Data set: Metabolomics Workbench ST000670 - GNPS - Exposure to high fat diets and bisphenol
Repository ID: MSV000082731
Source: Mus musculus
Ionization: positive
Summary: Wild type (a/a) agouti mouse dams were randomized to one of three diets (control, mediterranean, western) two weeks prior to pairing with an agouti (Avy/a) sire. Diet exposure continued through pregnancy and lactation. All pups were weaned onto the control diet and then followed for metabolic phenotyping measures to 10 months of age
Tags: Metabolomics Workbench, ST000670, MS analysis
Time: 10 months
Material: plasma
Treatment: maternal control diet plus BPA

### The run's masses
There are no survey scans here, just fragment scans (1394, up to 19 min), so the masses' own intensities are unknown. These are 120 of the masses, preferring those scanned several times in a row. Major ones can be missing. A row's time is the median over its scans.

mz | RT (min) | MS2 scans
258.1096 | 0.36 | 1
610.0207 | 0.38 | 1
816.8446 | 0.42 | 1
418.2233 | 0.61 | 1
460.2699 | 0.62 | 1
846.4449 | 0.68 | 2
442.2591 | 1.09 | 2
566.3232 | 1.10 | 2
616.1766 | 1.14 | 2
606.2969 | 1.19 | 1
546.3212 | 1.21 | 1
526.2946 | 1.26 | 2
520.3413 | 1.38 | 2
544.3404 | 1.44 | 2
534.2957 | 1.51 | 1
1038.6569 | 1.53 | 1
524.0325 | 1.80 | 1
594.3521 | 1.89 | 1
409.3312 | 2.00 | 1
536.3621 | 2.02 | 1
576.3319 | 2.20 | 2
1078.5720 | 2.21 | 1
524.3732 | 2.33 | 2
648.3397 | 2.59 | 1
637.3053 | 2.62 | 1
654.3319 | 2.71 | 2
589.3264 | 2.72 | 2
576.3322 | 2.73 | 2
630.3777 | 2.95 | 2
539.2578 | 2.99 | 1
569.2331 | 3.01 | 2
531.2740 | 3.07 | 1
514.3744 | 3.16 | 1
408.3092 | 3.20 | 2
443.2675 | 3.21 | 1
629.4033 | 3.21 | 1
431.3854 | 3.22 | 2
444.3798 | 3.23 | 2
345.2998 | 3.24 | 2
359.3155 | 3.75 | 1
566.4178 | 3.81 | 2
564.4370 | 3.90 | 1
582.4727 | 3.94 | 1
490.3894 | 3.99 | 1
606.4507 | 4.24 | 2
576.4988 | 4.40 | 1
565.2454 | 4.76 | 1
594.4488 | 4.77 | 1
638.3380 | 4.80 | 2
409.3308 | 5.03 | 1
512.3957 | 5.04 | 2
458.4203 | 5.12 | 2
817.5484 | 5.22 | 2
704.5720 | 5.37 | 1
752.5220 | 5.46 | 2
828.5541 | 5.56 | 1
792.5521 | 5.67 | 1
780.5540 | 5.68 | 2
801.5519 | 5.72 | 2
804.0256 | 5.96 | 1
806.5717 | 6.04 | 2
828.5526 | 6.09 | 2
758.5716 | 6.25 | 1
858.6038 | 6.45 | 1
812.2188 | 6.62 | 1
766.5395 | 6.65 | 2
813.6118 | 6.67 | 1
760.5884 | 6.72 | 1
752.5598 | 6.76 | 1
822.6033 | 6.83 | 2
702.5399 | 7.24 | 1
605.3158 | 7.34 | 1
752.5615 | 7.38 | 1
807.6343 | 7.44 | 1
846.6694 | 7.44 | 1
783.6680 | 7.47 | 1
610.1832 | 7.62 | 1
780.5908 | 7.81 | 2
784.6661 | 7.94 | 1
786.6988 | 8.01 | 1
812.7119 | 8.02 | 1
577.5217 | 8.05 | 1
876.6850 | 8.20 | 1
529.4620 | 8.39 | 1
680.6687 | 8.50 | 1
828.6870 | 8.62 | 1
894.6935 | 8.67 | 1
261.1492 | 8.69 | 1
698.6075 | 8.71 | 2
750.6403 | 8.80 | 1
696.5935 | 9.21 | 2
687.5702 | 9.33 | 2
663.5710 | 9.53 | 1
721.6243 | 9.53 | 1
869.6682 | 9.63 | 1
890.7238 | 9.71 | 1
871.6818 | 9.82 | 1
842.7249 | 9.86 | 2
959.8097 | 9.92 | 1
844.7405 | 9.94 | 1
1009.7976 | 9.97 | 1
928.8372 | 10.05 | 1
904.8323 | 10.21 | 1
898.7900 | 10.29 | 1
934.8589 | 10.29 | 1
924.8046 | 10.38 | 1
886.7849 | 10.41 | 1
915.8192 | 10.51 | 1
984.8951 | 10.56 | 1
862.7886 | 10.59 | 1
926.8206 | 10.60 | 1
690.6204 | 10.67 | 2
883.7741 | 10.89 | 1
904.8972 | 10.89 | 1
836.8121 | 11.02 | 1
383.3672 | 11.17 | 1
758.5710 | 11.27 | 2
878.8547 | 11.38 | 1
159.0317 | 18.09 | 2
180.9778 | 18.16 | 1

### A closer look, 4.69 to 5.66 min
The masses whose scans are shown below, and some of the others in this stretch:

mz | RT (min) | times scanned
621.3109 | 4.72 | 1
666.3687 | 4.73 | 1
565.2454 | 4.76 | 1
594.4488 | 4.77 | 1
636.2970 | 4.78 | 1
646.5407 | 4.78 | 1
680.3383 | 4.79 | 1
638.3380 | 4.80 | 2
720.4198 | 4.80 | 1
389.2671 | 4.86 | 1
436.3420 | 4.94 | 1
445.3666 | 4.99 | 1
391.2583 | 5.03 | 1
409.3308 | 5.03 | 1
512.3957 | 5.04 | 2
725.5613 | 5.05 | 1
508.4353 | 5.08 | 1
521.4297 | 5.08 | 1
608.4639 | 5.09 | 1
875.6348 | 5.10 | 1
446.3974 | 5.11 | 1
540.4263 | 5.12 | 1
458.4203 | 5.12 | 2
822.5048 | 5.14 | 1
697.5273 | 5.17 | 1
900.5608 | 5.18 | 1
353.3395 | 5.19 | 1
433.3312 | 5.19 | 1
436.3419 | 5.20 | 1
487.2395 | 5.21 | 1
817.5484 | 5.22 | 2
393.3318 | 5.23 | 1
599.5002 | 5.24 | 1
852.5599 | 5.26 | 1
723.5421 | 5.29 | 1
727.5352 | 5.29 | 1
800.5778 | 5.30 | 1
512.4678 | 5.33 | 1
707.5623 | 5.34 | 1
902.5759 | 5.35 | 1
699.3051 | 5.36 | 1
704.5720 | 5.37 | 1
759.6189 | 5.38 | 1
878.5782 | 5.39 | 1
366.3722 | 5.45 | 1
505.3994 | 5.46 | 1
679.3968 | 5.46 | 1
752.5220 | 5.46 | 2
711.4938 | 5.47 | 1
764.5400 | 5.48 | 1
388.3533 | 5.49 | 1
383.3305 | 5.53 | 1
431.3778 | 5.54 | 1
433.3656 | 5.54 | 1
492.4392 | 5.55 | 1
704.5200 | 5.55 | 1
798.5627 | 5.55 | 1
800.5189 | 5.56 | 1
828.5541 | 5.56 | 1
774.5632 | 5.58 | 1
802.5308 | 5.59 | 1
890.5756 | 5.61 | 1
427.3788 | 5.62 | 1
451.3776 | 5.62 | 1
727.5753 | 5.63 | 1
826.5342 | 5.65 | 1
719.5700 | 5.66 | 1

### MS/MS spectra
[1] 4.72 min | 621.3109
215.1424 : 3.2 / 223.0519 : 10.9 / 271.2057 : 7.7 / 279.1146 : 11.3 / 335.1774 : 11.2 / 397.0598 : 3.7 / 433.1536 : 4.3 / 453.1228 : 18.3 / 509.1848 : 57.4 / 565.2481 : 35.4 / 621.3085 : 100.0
C33H51O7P2+; most likely C33H50O7P2 as [M+H]+. No structure assigned. (p = 0.95). Class: Benzene and substituted derivatives.
Annotated peaks:
- 215.1424 C15H19O+
- 223.0519 C11H12O3P+
- 271.2057 C19H27O+
- 279.1146 C15H20O3P+
- 397.0598 C17H19O7P2+
- 433.1536 C19H31O7P2+
- 453.1228 C21H27O7P2+
- 509.1848 C25H35O7P2+
- 565.2481 C29H43O7P2+ (C4H8 lost)
- 621.3085 C33H51O7P2+ precursor

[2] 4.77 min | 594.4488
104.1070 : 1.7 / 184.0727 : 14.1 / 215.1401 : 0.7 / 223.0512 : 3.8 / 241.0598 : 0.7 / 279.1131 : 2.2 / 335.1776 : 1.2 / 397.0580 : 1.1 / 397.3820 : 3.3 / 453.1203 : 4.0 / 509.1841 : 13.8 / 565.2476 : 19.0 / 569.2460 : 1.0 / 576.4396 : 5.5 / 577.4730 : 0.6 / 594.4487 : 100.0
Level 3: LPC 23:0 | C31H64NO7P | [M+H]+.
Annotated peaks:
- 104.1070 C5H14NO+
- 184.0727 C5H15NO4P+
- 223.0512 C11H12O3P+
- 279.1131 C15H20O3P+
- 397.3820 C29H49+
- 576.4396 C31H63NO6P+ (H2O lost)
- 594.4487 C31H65NO7P+ precursor

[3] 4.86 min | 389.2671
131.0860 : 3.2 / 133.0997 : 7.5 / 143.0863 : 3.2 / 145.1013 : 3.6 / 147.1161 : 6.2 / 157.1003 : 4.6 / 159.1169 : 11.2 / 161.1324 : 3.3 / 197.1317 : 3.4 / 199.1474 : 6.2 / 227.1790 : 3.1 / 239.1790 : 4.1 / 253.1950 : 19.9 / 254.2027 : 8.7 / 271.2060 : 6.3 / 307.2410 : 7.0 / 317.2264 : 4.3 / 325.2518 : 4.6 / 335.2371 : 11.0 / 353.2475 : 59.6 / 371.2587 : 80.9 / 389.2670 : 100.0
The ion is C24H37O4+. (p = 1.00). Class: Steroids and steroid derivatives.
Annotated peaks:
- 143.0863 C11H11+
- 145.1013 C11H13+
- 147.1161 C11H15+
- 157.1003 C12H13+
- 159.1169 C12H15+
- 161.1324 C12H17+
- 197.1317 C15H17+
- 199.1474 C15H19+
- 239.1790 C18H23+
- 253.1950 C19H25+
- 254.2027 C19H26+•
- 271.2060 C19H27O+
- 307.2410 C23H31+
- 317.2264 C24H29+
- 325.2518 C23H33O+ (CH2O2 + H2O lost)
- 335.2371 C24H31O+ (3 H2O lost)
- 353.2475 C24H33O2+ (2 H2O lost)
- 371.2587 C24H35O3+ (H2O lost)
- 389.2670 C24H37O4+ precursor

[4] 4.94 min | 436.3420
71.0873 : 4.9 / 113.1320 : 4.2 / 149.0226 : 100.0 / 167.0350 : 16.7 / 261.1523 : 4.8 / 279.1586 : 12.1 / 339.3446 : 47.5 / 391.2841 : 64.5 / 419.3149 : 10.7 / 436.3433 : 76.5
C26H46NO4+; most likely C26H42O4 as [M+NH4]+. No structure assigned. (p = 0.92). Class: Benzene and substituted derivatives.
Annotated peaks:
- 113.1320 C8H17+
- 149.0226 C8H5O3+
- 167.0350 C8H7O4+
- 279.1586 C16H23O4+
- 391.2841 C24H39O4+ (C2H7N lost)
- 419.3149 C26H43O4+ (NH3 lost)
- 436.3433 C26H46NO4+ precursor

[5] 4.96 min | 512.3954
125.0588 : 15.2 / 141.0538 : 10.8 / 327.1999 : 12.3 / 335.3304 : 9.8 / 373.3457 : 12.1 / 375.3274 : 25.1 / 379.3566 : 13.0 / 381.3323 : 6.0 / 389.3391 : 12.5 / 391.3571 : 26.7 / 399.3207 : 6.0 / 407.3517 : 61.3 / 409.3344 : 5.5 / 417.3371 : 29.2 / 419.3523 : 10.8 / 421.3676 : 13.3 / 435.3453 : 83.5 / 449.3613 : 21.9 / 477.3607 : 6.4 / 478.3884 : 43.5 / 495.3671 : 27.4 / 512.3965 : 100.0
Tentative composition C29H54NO6+. (p = 0.79).
Annotated peaks:
- 125.0588 C7H9O2+
- 141.0538 C7H9O3+
- 335.3304 C23H43O+
- 373.3457 C26H45O+
- 375.3274 C25H43O2+
- 379.3566 C25H47O2+
- 389.3391 C26H45O2+
- 391.3571 C26H47O2+
- 407.3517 C26H47O3+
- 417.3371 C27H45O3+
- 419.3523 C27H47O3+ (C2H7NO3 lost)
- 421.3676 C27H49O3+ (C2H5NO3 lost)
- 435.3453 C27H47O4+ (C2H7NO2 lost)
- 449.3613 C28H49O4+ (CH5NO2 lost)
- 477.3607 C29H49O5+ (H2O + NH3 lost)
- 495.3671 C29H51O6+ (NH3 lost)
- 512.3965 C29H54NO6+ precursor

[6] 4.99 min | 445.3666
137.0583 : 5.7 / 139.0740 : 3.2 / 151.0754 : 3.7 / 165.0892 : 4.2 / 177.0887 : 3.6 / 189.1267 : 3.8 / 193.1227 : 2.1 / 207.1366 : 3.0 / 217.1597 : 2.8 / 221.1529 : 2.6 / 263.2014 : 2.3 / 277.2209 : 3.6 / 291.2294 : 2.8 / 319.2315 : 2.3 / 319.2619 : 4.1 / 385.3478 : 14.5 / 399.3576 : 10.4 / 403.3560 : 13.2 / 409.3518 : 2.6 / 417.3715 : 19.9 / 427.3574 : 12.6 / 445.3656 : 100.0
The ion is C29H49O3+. (p = 0.97). Class: Prenol lipids.
Annotated peaks:
- 151.0754 C9H11O2+
- 189.1267 C13H17O+
- 193.1227 C12H17O2+
- 207.1366 C13H19O2+
- 217.1597 C15H21O+
- 221.1529 C14H21O2+
- 263.2014 C17H27O2+
- 319.2619 C21H35O2+
- 385.3478 C27H45O+ (C2H4O2 lost)
- 403.3560 C27H47O2+ (C2H2O lost)
- 417.3715 C28H49O2+ (CO lost)
- 427.3574 C29H47O2+ (H2O lost)
- 445.3656 C29H49O3+ precursor
Candidates for C29H48O3 [M+H]+, with the chance of each:
- CC(=O)Oc1cc(C)c2c(c1)CCC(C)(CCCC(C)CCCC(C)CCCC(C)C)O2 (0.17)
- CC(=CCC1=C(C)C(=O)C2(C)OC2(C)C1=O)CCCC(C)CCCC(C)CCCC(C)C (0.05)
- Cc1c(C)c2c(c(C)c1O)CC(=O)C(C)(CCCC(C)CCCC(C)CCCC(C)C)O2 (0.03)
- not listed (0.75)

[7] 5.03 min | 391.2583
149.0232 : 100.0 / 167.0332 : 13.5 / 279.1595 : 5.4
Ranked ion formulas (unconfirmed): C22H35N2O4+, score 0.21.

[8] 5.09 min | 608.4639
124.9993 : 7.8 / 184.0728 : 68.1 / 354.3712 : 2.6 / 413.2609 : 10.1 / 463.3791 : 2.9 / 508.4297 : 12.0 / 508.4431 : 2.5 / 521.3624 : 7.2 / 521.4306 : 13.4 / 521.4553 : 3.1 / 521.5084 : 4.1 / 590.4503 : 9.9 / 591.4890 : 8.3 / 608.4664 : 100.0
C32H67NO7P+; most likely C32H66NO7P as [M+H]+. No structure assigned. (p = 0.96). Class: Glycerophospholipids.
Annotated peaks:
- 124.9993 C2H6O4P+
- 184.0728 C5H15NO4P+
- 463.3791 C29H51O4+
- 521.3624 C27H54O7P+ (C5H13N lost)
- 521.4306 C29H62O5P+ (C3H5NO2 lost)
- 590.4503 C32H65NO6P+ (H2O lost)
- 608.4664 C32H67NO7P+ precursor

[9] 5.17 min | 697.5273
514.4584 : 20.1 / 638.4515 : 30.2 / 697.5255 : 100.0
[M+Na]+ of SM 32:1;O2, C37H75N2O6P. (p = 0.96).
Annotated peaks:
- 638.4515 C34H66NNaO6P+ (C3H9N lost)
- 697.5255 C37H75N2NaO6P+ precursor

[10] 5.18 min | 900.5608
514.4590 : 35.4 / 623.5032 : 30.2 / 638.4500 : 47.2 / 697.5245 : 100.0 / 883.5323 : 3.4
Tentative composition C47H83NO13P+. (p = 0.61).
Annotated peaks:
- 697.5245 C40H73O9+

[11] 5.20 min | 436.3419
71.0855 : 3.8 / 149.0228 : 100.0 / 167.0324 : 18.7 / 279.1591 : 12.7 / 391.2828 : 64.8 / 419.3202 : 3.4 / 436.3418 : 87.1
C26H46NO4+; most likely C26H42O4 as [M+NH4]+. No structure assigned. (p = 0.94). Class: Benzene and substituted derivatives.
Annotated peaks:
- 149.0228 C8H5O3+
- 279.1591 C16H23O4+
- 391.2828 C24H39O4+ (C2H7N lost)
- 436.3418 C26H46NO4+ precursor

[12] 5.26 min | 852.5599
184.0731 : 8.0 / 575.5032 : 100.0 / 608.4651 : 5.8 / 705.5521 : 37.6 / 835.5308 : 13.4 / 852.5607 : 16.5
Level 3: PI 34:2 | C43H79O13P | [M+NH4]+. Only the total of carbons and double bonds is known.
Annotated peaks:
- 575.5032 C37H67O4+
- 608.4651 C32H67NO7P+
- 705.5521 C39H77O10+
- 835.5308 C43H80O13P+ (NH3 lost)
- 852.5607 C43H83NO13P+ precursor

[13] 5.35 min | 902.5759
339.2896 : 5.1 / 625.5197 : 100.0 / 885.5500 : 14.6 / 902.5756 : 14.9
C47H85NO13P+; most likely C47H81O13P as [M+NH4]+. No structure assigned. (p = 1.00). Class: Glycerophospholipids.
Annotated peaks:
- 339.2896 C21H39O3+
- 885.5500 C47H82O13P+ (NH3 lost)
- 902.5756 C47H85NO13P+ precursor

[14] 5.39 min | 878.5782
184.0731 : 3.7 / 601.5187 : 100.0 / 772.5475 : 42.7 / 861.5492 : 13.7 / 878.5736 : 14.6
The ion is C45H85NO13P+. (p = 0.95). Class: Glycerophospholipids.
Annotated peaks:
- 601.5187 C39H69O4+
- 772.5475 C42H79NO9P+
- 861.5492 C45H82O13P+ (NH3 lost)
- 878.5736 C45H85NO13P+ precursor

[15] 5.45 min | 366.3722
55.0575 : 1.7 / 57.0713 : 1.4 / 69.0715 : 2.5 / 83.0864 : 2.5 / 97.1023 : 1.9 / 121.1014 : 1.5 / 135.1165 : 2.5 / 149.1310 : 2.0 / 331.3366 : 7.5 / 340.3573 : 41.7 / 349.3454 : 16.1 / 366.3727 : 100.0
A weak lead: FA 24:1 amide, C24H47NO, [M+H]+. (p = 0.60).
Annotated peaks:
- 83.0864 C6H11+
- 97.1023 C7H13+
- 135.1165 C10H15+
- 331.3366 C24H43+ (H2O + NH3 lost)
- 340.3573 C22H46NO+ (C2H2 lost)
- 349.3454 C24H45O+ (NH3 lost)
- 366.3727 C24H48NO+ precursor

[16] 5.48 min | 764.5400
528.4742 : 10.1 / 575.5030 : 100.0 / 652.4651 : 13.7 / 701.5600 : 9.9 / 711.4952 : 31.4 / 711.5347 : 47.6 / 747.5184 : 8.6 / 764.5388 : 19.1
C40H79NO10P+; most likely C40H75O10P as [M+NH4]+. No structure assigned. (p = 0.88). Class: Glycerophospholipids.
Annotated peaks:
- 575.5030 C37H67O4+
- 711.4952 C40H72O8P+ (2 H2O + NH3 lost)
- 747.5184 C40H76O10P+ (NH3 lost)
- 764.5388 C40H79NO10P+ precursor

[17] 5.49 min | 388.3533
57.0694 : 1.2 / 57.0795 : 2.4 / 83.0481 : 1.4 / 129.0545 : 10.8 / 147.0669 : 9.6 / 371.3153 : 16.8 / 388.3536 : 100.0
Comes out with scan 15, and the two masses fit one molecule, C24H47NO, as [M+H]+ there and [M+Na]+ here. That would make the ion C24H47NNaO+.

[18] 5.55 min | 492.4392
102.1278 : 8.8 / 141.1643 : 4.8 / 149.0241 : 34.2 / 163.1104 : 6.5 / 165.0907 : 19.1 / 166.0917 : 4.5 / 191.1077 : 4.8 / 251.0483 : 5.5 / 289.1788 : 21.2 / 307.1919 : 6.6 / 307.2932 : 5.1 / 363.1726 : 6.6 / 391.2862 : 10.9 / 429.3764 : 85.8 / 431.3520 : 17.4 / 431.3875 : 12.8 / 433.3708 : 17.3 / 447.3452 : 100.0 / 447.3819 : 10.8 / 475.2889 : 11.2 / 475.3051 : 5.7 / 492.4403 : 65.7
Neutral losses: C2H7N to 447.3819. Low-mass fragments fit 102.1278 C6H16N+.

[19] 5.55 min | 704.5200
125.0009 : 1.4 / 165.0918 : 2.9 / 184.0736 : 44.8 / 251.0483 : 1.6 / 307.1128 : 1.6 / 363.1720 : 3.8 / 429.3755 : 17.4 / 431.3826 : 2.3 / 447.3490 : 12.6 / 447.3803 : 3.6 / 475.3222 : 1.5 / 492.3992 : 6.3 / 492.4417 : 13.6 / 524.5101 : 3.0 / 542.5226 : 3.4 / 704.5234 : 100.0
PC 30:1, C38H74NO8P, [M+H]+; phosphatidylcholine by its class-specific fragments. Only the total of carbons and double bonds is known.
Annotated peaks:
- 165.0918 C10H13O2+
- 184.0736 C5H15NO4P+
- 447.3803 C29H51O3+
- 492.4417 C31H58NO3+
- 704.5234 C38H75NO8P+ precursor

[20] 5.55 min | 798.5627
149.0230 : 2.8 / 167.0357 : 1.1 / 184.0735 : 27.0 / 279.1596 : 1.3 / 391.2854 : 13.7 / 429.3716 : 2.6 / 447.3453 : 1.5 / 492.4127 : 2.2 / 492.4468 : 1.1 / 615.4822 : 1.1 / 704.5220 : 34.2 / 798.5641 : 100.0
A weak lead: PC 36:4;O, C44H80NO9P, [M+H]+. (p = 0.67).
Annotated peaks:
- 149.0230 C8H5O3+
- 184.0735 C5H15NO4P+
- 391.2854 C24H39O4+
- 429.3716 C29H49O2+
- 447.3453 C28H47O4+
- 704.5220 C38H75NO8P+ (C6H6O lost)
- 798.5641 C44H81NO9P+ precursor

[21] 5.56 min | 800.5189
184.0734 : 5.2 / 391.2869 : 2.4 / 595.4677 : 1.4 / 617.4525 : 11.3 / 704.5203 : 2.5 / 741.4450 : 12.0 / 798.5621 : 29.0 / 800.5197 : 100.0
Tentative composition C44H76NNaO8P+.

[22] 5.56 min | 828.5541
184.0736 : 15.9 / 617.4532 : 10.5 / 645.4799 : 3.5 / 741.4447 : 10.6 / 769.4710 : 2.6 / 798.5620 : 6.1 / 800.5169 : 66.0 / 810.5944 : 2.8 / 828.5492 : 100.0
Tentative composition C48H79NO8P+. (p = 0.70).
Annotated peaks:
- 184.0736 C5H15NO4P+
- 741.4447 C43H66O8P+ (C5H13N lost)
- 800.5169 C46H75NO8P+ (C2H4 lost)
- 828.5492 C48H79NO8P+ precursor

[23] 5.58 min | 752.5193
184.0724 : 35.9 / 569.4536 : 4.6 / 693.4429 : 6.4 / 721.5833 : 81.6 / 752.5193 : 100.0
Tentative composition C40H76NNaO8P+. This scan alone may not settle the call.

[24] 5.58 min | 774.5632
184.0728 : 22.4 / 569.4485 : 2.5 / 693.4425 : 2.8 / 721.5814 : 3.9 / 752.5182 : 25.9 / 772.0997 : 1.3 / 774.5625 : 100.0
The ion is C42H81NO9P+. This scan alone may not settle the call.

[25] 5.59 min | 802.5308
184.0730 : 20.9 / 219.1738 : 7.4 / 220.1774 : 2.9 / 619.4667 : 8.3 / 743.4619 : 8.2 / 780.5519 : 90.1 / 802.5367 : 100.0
Tentative composition C44H78NNaO8P+.

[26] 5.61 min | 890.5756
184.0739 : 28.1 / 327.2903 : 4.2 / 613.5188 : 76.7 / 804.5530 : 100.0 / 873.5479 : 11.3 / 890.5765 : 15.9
Tentative composition C46H85NO13P+. (p = 0.88). Class: Glycerophospholipids.
Annotated peaks:
- 184.0739 C5H15NO4P+
- 327.2903 C20H39O3+
- 613.5188 C40H69O4+
- 873.5479 C46H82O13P+ (NH3 lost)
- 890.5765 C46H85NO13P+ precursor

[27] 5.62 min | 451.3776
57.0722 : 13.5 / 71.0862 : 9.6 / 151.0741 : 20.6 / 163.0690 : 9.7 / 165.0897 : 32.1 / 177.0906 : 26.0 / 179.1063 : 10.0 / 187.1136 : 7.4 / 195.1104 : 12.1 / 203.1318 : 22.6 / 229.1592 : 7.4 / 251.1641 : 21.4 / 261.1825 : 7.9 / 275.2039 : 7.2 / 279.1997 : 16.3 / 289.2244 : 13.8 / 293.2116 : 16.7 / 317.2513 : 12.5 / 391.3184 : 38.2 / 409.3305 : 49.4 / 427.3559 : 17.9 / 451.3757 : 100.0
Neutral losses: C3H6 to 409.3305. Low-mass fragments fit 71.0862 C5H11+.

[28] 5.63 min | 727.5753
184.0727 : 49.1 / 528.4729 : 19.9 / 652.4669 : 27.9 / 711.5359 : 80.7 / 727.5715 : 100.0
SM 36:3;O2, C41H79N2O6P, [M+H]+; sphingomyelin by its class-specific fragments. Only the total of carbons and double bonds is known.
Annotated peaks:
- 184.0727 C5H15NO4P+
- 727.5715 C41H80N2O6P+ precursor

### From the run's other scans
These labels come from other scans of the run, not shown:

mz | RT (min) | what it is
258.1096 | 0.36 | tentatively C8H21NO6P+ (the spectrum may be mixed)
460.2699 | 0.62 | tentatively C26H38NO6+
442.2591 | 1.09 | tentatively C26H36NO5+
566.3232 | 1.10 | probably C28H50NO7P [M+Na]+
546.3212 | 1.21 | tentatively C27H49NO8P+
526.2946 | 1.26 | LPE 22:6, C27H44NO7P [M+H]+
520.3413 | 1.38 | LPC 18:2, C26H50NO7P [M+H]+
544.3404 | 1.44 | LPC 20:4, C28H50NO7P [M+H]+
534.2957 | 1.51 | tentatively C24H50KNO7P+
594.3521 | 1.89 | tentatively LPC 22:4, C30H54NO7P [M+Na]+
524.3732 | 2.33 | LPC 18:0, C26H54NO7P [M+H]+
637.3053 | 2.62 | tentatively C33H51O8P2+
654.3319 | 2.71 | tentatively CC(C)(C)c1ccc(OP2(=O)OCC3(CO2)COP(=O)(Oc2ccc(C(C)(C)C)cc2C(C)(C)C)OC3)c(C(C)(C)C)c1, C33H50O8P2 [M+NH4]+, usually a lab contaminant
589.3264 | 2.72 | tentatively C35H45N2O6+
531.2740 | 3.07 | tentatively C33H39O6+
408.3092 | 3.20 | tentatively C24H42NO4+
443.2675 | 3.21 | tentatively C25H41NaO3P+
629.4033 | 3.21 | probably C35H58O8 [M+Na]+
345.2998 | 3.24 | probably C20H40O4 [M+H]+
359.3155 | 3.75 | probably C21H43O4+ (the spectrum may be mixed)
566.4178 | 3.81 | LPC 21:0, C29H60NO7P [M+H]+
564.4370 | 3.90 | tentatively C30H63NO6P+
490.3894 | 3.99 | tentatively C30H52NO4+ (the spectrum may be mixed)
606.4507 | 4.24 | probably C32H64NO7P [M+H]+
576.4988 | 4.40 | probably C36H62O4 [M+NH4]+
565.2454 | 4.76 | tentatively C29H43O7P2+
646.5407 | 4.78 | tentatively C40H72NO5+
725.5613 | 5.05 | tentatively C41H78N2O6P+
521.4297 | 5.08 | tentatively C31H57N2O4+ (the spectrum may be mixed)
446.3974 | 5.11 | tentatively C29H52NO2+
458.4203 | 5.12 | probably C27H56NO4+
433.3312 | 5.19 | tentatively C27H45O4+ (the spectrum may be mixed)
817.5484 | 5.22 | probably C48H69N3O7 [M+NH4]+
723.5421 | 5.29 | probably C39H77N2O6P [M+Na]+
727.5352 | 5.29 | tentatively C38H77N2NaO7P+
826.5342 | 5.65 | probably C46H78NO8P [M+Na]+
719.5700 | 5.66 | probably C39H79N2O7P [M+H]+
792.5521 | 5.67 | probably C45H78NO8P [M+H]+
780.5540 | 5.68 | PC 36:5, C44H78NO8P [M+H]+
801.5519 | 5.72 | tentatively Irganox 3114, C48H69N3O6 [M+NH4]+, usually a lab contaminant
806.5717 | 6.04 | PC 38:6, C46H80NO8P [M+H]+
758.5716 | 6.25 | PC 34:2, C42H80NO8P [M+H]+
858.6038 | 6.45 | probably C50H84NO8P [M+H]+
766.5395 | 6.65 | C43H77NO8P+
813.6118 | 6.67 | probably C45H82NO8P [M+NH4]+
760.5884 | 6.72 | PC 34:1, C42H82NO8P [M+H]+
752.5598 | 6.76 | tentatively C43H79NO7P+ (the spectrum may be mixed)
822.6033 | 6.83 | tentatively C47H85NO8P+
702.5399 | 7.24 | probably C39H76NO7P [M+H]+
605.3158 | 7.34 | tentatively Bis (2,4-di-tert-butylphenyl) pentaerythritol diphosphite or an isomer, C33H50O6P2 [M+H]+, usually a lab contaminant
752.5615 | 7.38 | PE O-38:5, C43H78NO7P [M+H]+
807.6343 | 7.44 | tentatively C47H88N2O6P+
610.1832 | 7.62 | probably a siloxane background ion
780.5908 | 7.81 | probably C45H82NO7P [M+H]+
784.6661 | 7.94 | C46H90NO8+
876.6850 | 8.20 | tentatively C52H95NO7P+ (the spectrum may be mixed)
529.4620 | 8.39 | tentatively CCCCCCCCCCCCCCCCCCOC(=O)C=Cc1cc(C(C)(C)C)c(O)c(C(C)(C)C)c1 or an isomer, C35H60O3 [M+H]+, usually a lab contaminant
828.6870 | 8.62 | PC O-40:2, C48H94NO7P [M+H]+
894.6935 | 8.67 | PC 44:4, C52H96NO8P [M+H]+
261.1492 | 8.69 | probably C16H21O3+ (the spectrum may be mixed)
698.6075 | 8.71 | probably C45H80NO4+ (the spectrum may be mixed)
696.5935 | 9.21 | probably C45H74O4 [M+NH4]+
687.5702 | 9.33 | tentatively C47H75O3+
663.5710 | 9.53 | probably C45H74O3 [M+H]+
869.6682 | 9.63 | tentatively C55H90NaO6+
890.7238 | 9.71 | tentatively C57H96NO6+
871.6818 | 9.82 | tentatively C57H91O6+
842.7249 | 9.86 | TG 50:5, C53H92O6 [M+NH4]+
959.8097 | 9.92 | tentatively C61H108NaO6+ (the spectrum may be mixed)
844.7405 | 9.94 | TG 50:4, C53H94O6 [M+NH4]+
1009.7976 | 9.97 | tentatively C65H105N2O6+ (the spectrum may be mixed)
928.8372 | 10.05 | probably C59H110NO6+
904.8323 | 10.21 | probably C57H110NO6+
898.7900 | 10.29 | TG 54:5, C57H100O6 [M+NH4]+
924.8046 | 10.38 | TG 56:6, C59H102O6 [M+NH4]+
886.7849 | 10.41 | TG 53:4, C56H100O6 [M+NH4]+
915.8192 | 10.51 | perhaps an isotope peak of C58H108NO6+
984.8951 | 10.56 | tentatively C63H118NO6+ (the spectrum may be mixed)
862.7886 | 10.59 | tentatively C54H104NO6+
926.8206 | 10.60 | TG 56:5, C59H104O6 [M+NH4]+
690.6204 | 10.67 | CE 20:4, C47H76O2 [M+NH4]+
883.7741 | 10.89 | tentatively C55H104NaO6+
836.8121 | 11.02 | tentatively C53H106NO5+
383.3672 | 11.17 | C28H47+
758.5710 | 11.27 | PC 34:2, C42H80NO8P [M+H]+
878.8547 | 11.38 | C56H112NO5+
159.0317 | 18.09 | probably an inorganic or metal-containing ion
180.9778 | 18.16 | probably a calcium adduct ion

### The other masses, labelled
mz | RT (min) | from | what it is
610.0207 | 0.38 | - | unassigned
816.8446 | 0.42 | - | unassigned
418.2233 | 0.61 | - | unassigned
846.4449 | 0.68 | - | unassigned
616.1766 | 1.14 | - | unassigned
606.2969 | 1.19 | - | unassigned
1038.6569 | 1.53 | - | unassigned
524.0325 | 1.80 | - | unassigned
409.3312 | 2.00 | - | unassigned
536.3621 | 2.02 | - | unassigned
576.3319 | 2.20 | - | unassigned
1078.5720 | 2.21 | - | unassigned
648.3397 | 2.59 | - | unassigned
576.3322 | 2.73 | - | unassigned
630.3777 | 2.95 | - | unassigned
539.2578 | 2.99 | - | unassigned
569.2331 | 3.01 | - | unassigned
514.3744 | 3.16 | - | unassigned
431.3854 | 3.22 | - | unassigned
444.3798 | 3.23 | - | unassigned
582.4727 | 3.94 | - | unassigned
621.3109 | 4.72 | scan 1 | probably C33H50O7P2 [M+H]+
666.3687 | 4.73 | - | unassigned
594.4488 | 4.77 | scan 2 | LPC 23:0, C31H64NO7P [M+H]+
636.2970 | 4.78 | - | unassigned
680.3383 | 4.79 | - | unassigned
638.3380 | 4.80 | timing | probably [M+NH4]+ of the molecule that gives 621.3109 (C33H50O7P2)
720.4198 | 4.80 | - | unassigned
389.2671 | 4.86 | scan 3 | C24H37O4+
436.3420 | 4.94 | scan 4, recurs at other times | probably C26H42O4 [M+NH4]+ (perhaps background, or a peak's tail)
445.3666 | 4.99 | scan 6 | C29H49O3+
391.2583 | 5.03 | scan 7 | unassigned
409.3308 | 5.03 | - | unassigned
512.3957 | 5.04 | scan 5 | tentatively C29H54NO6+
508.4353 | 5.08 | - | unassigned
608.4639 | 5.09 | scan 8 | probably C32H66NO7P [M+H]+
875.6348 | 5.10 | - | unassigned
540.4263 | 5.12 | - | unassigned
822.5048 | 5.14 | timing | probably [M+Na]+ of the molecule that gives 817.5484 (C48H69N3O7)
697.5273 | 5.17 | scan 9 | SM 32:1;O2, C37H75N2O6P [M+Na]+
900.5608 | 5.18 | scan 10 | tentatively C47H83NO13P+
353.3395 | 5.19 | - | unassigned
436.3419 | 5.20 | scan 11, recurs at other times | probably C26H42O4 [M+NH4]+ (perhaps background, or a peak's tail)
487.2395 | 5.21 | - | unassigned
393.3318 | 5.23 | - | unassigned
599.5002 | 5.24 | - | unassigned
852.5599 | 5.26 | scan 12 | PI 34:2, C43H79O13P [M+NH4]+
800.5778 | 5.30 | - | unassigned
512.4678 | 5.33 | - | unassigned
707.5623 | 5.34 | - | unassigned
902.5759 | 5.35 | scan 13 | probably C47H81O13P [M+NH4]+
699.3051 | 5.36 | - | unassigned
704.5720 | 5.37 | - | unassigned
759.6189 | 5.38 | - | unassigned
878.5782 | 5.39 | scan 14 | C45H85NO13P+
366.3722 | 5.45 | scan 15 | tentatively FA 24:1 amide, C24H47NO [M+H]+, usually a lab contaminant
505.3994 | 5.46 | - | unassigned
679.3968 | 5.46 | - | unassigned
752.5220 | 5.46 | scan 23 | tentatively C40H76NNaO8P+
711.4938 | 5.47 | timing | probably [M+H-2H2O]+ of the molecule that gives 764.5400 (C40H75O10P)
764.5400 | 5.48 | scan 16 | probably C40H75O10P [M+NH4]+
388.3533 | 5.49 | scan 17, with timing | probably [M+Na]+ of the molecule that gives 366.3722 (tentatively FA 24:1 amide), usually a lab contaminant
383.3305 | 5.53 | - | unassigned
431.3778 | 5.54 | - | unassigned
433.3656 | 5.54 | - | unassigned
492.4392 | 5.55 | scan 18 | unassigned
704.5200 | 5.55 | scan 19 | PC 30:1, C38H74NO8P [M+H]+
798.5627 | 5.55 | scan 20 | tentatively PC 36:4;O, C44H80NO9P [M+H]+
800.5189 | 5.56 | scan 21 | tentatively C44H76NNaO8P+
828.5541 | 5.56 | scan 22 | tentatively C48H79NO8P+
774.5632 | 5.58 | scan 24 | probably C42H81NO9P+
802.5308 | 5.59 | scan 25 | tentatively C44H78NNaO8P+
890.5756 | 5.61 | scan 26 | tentatively C46H85NO13P+
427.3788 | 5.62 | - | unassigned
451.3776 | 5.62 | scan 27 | unassigned
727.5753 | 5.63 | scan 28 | SM 36:3;O2, C41H79N2O6P [M+H]+
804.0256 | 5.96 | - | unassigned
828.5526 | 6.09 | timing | probably [M+Na]+ of the molecule that gives 806.5717 (PC 38:6)
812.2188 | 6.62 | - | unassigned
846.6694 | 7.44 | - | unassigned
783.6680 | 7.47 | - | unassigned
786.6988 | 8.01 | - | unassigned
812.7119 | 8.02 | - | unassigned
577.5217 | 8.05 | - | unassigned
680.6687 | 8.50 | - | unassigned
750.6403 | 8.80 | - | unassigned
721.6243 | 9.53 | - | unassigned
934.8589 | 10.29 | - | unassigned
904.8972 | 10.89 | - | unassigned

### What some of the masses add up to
- At 4.72 min, 2 masses probably come from one molecule, C33H50O7P2: 621.3109 [M+H]+ and 638.3380 [M+NH4]+.
- At 5.22 min, 2 masses probably come from one molecule, C48H69N3O7: 817.5484 [M+NH4]+ and 822.5048 [M+Na]+.
- At 5.45 min, 2 masses probably come from one molecule, tentatively FA 24:1 amide (C24H47NO), usually a lab contaminant: 366.3722 [M+H]+ and 388.3533 [M+Na]+.
- At 5.48 min, 2 masses probably come from one molecule, C40H75O10P: 764.5400 [M+NH4]+ and 711.4938 [M+H-2H2O]+.
- At 6.04 min, 2 masses probably come from one molecule, PC 38:6 (C46H80NO8P): 806.5717 [M+H]+ and 828.5526 [M+Na]+.